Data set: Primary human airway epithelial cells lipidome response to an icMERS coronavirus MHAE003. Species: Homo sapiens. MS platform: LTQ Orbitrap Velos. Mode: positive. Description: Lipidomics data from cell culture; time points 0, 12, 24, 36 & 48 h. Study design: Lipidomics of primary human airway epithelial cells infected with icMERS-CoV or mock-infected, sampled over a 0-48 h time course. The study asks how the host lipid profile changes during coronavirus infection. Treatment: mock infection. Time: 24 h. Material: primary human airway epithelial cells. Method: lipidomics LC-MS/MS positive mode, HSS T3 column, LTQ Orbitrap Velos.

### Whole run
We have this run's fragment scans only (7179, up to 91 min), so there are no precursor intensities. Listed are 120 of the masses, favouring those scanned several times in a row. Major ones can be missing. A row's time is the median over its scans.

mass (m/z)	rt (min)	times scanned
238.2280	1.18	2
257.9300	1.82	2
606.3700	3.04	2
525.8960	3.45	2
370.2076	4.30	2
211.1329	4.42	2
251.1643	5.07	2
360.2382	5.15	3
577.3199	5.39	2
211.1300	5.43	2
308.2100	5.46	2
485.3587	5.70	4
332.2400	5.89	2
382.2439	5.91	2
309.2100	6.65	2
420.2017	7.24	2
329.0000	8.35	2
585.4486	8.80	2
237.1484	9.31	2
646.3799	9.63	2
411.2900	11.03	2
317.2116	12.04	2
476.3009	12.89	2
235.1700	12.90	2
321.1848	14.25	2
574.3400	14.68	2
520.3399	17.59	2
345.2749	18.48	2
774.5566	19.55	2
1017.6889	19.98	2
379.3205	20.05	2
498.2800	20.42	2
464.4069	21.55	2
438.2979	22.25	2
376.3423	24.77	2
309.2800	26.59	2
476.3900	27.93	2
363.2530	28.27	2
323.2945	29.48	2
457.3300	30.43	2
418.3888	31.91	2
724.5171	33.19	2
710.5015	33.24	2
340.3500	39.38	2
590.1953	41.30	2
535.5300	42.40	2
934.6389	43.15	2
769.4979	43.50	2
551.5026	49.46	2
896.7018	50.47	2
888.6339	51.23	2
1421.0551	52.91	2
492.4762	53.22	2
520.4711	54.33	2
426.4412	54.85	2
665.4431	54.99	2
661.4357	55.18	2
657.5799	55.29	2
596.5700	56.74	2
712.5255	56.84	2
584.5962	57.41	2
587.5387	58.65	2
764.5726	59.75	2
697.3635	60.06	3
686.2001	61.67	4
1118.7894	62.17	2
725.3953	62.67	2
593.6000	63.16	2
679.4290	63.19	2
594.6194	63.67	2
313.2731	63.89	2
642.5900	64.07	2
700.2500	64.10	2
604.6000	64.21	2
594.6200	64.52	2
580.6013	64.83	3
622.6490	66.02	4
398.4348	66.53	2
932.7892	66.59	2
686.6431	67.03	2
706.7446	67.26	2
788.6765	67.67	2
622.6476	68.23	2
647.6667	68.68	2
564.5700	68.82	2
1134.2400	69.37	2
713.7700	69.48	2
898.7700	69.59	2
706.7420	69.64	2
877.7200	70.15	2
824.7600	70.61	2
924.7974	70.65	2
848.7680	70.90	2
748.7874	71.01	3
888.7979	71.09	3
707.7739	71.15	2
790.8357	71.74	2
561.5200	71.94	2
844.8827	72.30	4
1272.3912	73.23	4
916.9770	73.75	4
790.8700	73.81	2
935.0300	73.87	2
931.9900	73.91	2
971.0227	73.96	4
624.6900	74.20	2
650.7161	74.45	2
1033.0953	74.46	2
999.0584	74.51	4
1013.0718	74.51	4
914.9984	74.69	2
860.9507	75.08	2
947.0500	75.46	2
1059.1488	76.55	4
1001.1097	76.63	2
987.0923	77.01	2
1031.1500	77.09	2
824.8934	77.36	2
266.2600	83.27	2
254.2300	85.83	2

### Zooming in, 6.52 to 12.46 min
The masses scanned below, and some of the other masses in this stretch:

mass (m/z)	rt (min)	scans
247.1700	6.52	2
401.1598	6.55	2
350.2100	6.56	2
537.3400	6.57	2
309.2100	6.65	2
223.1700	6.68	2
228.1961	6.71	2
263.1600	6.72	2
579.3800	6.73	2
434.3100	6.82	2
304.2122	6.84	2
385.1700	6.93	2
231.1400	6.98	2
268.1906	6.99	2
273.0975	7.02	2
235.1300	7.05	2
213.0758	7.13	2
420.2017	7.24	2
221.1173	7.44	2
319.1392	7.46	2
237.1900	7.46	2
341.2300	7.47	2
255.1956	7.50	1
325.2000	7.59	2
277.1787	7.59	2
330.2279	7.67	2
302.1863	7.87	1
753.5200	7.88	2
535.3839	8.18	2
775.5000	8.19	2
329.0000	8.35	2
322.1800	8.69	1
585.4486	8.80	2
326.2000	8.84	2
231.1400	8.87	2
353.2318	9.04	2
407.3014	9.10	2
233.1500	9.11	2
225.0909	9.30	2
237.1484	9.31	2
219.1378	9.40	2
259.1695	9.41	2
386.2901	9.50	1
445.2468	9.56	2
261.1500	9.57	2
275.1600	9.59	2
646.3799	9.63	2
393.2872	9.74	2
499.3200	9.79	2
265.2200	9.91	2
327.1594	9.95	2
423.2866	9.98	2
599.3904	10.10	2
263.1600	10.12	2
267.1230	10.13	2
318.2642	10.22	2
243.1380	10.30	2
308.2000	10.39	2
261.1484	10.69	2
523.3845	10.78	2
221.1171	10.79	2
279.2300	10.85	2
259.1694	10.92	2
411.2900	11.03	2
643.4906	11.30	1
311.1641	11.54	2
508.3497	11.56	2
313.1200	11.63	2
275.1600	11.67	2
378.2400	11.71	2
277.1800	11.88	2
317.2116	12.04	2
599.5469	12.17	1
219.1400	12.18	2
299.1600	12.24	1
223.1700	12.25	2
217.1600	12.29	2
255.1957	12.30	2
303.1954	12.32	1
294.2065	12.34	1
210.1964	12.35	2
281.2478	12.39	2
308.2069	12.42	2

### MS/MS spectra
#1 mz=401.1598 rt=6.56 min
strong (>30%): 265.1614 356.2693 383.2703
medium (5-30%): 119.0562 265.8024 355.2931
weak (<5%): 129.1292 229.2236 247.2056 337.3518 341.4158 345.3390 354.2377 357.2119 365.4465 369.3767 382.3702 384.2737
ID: Best ion formula, uncertain: C22H25O7+. This scan alone may not settle the call. Much of the strong signal is not assigned to this ion.

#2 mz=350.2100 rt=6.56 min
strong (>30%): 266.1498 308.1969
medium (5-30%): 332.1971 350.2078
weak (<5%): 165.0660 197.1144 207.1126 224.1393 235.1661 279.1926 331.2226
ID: Ion C18H28N3O4+, likely [M+H]+ of C18H27N3O4; structure open.
Assigned peaks:
266.1498: C13H20N3O3+
308.1969: C16H26N3O3+
332.1971: C18H26N3O3+
350.2078: precursor

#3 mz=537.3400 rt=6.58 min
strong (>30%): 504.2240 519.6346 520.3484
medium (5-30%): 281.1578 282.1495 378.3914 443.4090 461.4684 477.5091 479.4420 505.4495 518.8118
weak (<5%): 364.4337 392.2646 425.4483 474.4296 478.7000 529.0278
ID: Likely siloxane background ion. This scan alone may not settle the call.

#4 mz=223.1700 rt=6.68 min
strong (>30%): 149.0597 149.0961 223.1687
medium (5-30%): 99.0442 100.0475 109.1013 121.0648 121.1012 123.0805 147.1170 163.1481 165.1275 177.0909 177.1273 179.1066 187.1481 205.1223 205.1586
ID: Ion C14H23O2+, likely [M+H]+ of C14H22O2; structure open.
Assigned peaks:
99.0442: C5H7O2+
109.1013: C8H13+
121.0648: C8H9O+
121.1012: C9H13+
123.0805: C8H11O+
147.1170: C11H15+
149.0961: C10H13O+
163.1481: C12H19+
165.1275: C11H17O+
177.1273: C12H17O+
179.1066: C11H15O2+
187.1481: C14H19+
205.1586: C14H21O+
223.1687: precursor

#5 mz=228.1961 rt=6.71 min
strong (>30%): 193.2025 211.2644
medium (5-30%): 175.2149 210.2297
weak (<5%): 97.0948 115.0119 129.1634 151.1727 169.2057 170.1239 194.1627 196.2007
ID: Best ion formula, uncertain: C13H26NO2+. Much of the strong signal is not assigned to this ion.

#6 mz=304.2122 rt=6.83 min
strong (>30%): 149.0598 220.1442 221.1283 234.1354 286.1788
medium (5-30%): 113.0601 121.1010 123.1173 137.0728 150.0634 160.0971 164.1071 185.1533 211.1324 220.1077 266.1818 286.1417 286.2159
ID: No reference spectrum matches. Formula: undetermined. Fragments with one fitting formula: 123.1173 C9H15+, 113.0601 C6H9O2+.

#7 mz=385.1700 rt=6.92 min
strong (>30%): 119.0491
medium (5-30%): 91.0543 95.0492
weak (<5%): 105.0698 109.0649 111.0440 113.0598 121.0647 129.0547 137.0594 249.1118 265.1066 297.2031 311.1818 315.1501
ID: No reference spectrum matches. Candidate ion formulas, none certain: C15H29O11+ 0.66. Top candidate: [M+H]+ of C15H28O11. Under C15H29O11+: assigned ions: 119.0491 C8H7O+, 113.0598 C6H9O2+, 95.0492 C6H7O+, 91.0543 C7H7+.

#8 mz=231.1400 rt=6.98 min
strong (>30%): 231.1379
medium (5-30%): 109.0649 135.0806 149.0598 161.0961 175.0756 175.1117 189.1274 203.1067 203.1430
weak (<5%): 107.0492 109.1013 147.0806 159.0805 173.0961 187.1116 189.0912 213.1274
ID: Ion C15H19O2+, likely [M+H]+ of C15H18O2; structure open.
Assigned peaks:
107.0492: C7H7O+
109.0649: C7H9O+
109.1013: C8H13+
135.0806: C9H11O+
147.0806: C10H11O+
149.0598: C9H9O2+
159.0805: C11H11O+
161.0961: C11H13O+
173.0961: C12H13O+
175.0756: C11H11O2+
175.1117: C12H15O+
187.1116: C13H15O+
189.0912: C12H13O2+
189.1274: C13H17O+
203.1067: C13H15O2+
203.1430: C14H19O+
213.1274: C15H17O+
231.1379: precursor

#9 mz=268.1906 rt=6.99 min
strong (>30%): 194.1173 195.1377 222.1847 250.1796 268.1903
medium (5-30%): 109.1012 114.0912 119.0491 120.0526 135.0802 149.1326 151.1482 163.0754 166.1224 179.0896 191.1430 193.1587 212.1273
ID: Ion C15H26NO3+, likely [M+H]+ of C15H25NO3; structure open.
Assigned peaks:
109.1012: C8H13+
114.0912: C6H12NO+
119.0491: C8H7O+
135.0802: C9H11O+
149.1326: C11H17+
151.1482: C11H19+
166.1224: C10H16NO+
191.1430: C13H19O+
193.1587: C13H21O+
194.1173: C11H16NO2+
195.1377: C12H19O2+
212.1273: C11H18NO3+
222.1847: C14H24NO+
250.1796: C15H24NO2+
268.1903: precursor

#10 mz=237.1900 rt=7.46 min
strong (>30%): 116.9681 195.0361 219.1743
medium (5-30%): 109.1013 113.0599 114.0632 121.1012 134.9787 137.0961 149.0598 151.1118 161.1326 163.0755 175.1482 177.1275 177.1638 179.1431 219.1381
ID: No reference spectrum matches. Formula: undetermined.

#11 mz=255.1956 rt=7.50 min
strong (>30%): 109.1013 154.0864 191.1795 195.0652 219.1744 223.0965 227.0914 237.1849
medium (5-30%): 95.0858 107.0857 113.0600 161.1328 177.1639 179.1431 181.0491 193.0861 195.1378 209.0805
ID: Ion formula C15H27O3+; adduct and structure open.
Assigned peaks:
95.0858: C7H11+
107.0857: C8H11+
109.1013: C8H13+
113.0600: C6H9O2+
161.1328: C12H17+
177.1639: C13H21+
179.1431: C12H19O+
191.1795: C14H23+
195.1378: C12H19O2+
219.1744: C15H23O+
237.1849: C15H25O2+

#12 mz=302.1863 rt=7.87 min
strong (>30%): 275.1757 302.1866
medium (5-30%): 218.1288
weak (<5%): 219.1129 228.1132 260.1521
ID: Ion C17H24N3O2+, likely [M+H]+ of C17H23N3O2; structure open.
Assigned peaks:
218.1288: C12H16N3O+
275.1757: C16H23N2O2+
302.1866: precursor

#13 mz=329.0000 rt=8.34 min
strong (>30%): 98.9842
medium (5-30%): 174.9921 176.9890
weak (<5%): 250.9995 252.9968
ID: Ion C10H14KN2O4S2+, likely [M+K]+ of C10H14N2O4S2; structure open.
Assigned peaks:
98.9842: C2H4KO2+
176.9890: C6H6KN2S+

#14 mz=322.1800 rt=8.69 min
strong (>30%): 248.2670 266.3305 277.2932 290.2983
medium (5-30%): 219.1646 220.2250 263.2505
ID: Best ion formula, uncertain: C14H24N7S+.

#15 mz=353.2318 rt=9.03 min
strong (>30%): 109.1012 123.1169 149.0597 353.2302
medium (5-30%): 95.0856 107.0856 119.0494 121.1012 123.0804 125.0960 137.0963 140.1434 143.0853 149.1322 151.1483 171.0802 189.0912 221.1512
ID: Ion formula C20H33O5+; adduct and structure open.
Assigned peaks:
95.0856: C7H11+
107.0856: C8H11+
109.1012: C8H13+
119.0494: C8H7O+
121.1012: C9H13+
123.0804: C8H11O+
123.1169: C9H15+
125.0960: C8H13O+
137.0963: C9H13O+
143.0853: C11H11+
149.0597: C9H9O2+
149.1322: C11H17+
151.1483: C11H19+
171.0802: C12H11O+
189.0912: C12H13O2+
353.2302: precursor

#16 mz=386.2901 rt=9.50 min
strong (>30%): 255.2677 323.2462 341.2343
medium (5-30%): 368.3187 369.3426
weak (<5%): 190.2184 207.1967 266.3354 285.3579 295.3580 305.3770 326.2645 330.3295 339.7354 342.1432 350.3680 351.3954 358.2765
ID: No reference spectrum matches. Candidate ion formulas, none certain: C21H40NO5+ 0.58. Under C21H40NO5+: fragments: 341.2343 C19H33O5+, 255.2677 C17H35O+. Neutral losses: C2H7N to 341.2343.

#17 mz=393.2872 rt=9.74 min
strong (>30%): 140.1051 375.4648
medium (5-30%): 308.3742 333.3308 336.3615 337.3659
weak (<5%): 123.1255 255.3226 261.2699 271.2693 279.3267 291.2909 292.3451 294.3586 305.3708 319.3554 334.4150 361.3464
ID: Best ion formula, uncertain: C21H37N4O3+. This scan alone may not settle the call.

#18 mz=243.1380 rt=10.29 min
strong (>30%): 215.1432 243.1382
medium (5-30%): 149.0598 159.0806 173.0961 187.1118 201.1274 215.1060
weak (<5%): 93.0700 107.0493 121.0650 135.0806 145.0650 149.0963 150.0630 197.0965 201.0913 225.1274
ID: Ion formula C16H19O2+; adduct and structure open.
Assigned peaks:
135.0806: C9H11O+
145.0650: C10H9O+
149.0598: C9H9O2+
159.0806: C11H11O+
173.0961: C12H13O+
187.1118: C13H15O+
201.1274: C14H17O+
215.1060: C14H15O2+
215.1432: C15H19O+
225.1274: C16H17O+
243.1382: precursor

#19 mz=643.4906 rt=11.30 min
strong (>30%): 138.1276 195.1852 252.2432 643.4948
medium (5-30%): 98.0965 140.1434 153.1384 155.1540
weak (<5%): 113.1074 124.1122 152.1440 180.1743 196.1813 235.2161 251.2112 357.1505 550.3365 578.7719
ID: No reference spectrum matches. Candidate ion formulas, none certain: C35H67N2O8+ 0.11. Fragments with one fitting formula: 155.1540 C9H19N2+, 153.1384 C9H17N2+, 140.1434 C9H18N+, 138.1276 C9H16N+, 98.0965 C6H12N+.

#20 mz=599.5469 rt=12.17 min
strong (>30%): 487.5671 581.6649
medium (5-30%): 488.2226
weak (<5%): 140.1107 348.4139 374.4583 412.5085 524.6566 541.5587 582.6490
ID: Best ion formula, uncertain: C35H67N8+. This scan alone may not settle the call. Much of the strong signal is not assigned to this ion.

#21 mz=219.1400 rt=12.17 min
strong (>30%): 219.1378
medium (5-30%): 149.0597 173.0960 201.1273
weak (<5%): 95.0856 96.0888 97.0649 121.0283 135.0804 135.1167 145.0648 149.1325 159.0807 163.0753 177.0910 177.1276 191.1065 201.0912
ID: Ion C14H19O2+, likely [M+H]+ of C14H18O2; structure open.
Assigned peaks:
95.0856: C7H11+
97.0649: C6H9O+
121.0283: C7H5O2+
135.0804: C9H11O+
135.1167: C10H15+
145.0648: C10H9O+
149.0597: C9H9O2+
149.1325: C11H17+
159.0807: C11H11O+
163.0753: C10H11O2+
173.0960: C12H13O+
177.0910: C11H13O2+
177.1276: C12H17O+
191.1065: C12H15O2+
201.1273: C14H17O+
219.1378: precursor

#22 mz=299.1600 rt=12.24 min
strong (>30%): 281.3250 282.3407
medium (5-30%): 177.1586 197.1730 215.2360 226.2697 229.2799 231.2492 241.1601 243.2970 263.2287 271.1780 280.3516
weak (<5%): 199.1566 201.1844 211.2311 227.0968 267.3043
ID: Best ion formula, uncertain: C17H24NaO3+. This ion alone may not settle the call. Much of the strong signal is not assigned to this ion.

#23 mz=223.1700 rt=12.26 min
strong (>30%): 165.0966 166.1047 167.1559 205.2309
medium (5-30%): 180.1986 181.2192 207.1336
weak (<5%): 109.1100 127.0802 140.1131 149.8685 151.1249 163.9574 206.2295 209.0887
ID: Ion formula C14H23O2+; adduct and structure open. This scan alone may not settle the call. Much of the strong signal is not assigned to this ion.

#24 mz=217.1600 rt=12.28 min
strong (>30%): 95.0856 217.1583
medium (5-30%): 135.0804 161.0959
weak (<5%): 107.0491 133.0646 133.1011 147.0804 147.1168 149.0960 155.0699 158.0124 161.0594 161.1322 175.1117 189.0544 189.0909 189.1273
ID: Ion C15H21O+, likely [M+H]+ of C15H20O; structure open.
Assigned peaks:
95.0856: C7H11+
107.0491: C7H7O+
135.0804: C9H11O+
147.0804: C10H11O+
149.0960: C10H13O+
161.0959: C11H13O+
175.1117: C12H15O+
189.1273: C13H17O+
217.1583: precursor

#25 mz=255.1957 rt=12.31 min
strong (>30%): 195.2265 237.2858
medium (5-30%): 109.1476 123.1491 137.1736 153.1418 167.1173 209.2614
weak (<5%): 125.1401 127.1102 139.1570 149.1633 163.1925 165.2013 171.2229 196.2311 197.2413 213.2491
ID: Ion formula C15H27O3+; adduct and structure open. This scan alone may not settle the call. Much of the strong signal is not assigned to this ion.

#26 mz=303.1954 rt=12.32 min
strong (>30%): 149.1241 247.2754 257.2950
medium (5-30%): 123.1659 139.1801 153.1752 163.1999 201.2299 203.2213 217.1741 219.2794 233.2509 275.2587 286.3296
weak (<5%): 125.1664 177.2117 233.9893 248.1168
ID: Ion formula C19H27O3+; adduct and structure open. This scan alone may not settle the call. Much of the strong signal is not assigned to this ion.

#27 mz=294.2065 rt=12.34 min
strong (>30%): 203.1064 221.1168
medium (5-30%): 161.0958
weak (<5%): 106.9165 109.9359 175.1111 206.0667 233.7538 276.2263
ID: Ion C17H28NO3+, likely [M+NH4]+ of C17H24O3; structure open.
Assigned peaks:
161.0958: C11H13O+
221.1168: C13H17O3+

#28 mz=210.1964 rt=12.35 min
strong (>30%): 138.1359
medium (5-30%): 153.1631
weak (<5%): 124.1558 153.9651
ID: Ion formula C12H24N3+; adduct and structure open. This scan alone may not settle the call. Much of the strong signal is not assigned to this ion.

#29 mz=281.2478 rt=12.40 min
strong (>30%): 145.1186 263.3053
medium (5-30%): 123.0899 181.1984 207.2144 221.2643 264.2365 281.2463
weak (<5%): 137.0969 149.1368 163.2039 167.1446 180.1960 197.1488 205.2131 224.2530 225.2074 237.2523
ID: Ion formula C18H33O2+; adduct and structure open. This scan alone may not settle the call. Much of the strong signal is not assigned to this ion.

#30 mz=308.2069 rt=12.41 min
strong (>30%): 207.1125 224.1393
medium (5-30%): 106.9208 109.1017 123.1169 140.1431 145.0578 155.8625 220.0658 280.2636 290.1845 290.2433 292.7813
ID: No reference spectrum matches. Formula: undetermined. Fragments with one fitting formula: 140.1431 C9H18N+, 109.1017 C8H13+.

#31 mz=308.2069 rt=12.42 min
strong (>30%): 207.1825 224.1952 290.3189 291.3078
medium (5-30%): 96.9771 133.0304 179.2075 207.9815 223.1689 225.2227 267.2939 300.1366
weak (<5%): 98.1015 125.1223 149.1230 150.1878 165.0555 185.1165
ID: Best ion formula, uncertain: C14H30NO6+. This ion alone may not settle the call. Much of the strong signal is not assigned to this ion.

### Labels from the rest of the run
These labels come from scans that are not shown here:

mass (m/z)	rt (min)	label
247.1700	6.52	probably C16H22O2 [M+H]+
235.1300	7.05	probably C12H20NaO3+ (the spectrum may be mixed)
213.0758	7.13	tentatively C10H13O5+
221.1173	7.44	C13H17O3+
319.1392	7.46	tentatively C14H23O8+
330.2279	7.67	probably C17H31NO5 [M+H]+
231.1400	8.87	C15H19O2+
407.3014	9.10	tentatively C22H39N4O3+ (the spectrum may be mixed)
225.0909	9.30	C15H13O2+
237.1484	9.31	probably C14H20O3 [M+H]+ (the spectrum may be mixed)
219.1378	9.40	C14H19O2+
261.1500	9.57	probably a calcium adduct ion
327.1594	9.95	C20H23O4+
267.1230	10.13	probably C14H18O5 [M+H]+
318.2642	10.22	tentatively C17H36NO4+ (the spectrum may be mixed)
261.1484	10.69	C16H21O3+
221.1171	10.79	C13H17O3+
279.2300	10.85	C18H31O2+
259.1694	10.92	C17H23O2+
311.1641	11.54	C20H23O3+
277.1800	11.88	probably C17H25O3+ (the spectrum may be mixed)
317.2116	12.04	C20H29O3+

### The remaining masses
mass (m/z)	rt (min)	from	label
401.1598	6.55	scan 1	tentatively C22H25O7+ (the spectrum may be mixed)
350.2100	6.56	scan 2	probably C18H27N3O4 [M+H]+
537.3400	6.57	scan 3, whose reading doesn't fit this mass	unlabelled
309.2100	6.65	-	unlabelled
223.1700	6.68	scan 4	probably C14H22O2 [M+H]+
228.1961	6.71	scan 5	tentatively C13H26NO2+ (the spectrum may be mixed)
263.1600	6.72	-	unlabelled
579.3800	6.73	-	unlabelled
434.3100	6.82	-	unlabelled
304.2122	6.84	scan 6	unlabelled
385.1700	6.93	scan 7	unlabelled
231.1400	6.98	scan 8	probably C15H18O2 [M+H]+
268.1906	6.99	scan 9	probably C15H25NO3 [M+H]+
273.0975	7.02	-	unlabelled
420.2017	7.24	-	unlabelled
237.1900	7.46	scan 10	unlabelled
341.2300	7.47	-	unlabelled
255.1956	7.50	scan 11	C15H27O3+
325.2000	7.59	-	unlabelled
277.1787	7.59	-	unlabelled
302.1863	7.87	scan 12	probably C17H23N3O2 [M+H]+
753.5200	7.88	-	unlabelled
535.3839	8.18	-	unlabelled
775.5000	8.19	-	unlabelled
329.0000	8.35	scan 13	probably C10H14N2O4S2 [M+K]+
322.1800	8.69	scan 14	tentatively C14H24N7S+
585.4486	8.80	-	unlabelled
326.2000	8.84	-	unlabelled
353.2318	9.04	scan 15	C20H33O5+
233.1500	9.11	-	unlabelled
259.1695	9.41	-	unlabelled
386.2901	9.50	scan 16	unlabelled
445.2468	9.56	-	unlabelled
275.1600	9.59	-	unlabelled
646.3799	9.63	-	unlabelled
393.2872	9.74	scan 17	tentatively C21H37N4O3+
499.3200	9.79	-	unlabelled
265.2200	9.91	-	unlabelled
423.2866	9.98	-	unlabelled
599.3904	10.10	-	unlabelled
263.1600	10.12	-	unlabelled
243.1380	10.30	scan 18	C16H19O2+
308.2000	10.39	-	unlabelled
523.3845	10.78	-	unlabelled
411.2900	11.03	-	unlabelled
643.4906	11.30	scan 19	unlabelled
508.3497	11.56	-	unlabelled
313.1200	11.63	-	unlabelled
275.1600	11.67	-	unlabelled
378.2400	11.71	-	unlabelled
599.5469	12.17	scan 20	tentatively C35H67N8+ (the spectrum may be mixed)
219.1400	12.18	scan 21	probably C14H18O2 [M+H]+
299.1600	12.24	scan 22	tentatively C17H24NaO3+ (the spectrum may be mixed)
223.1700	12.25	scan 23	probably C14H23O2+ (the spectrum may be mixed)
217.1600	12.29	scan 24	probably C15H20O [M+H]+
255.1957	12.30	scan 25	probably C15H27O3+ (the spectrum may be mixed)
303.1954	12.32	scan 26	probably C19H27O3+ (the spectrum may be mixed)
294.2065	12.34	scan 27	probably C17H24O3 [M+NH4]+
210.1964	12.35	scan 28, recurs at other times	probably C12H24N3+ (the spectrum may be mixed) (perhaps background, or a peak's tail)
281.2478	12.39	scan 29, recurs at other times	probably C18H33O2+ (the spectrum may be mixed) (perhaps background, or a peak's tail)
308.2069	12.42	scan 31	tentatively C14H30NO6+ (the spectrum may be mixed)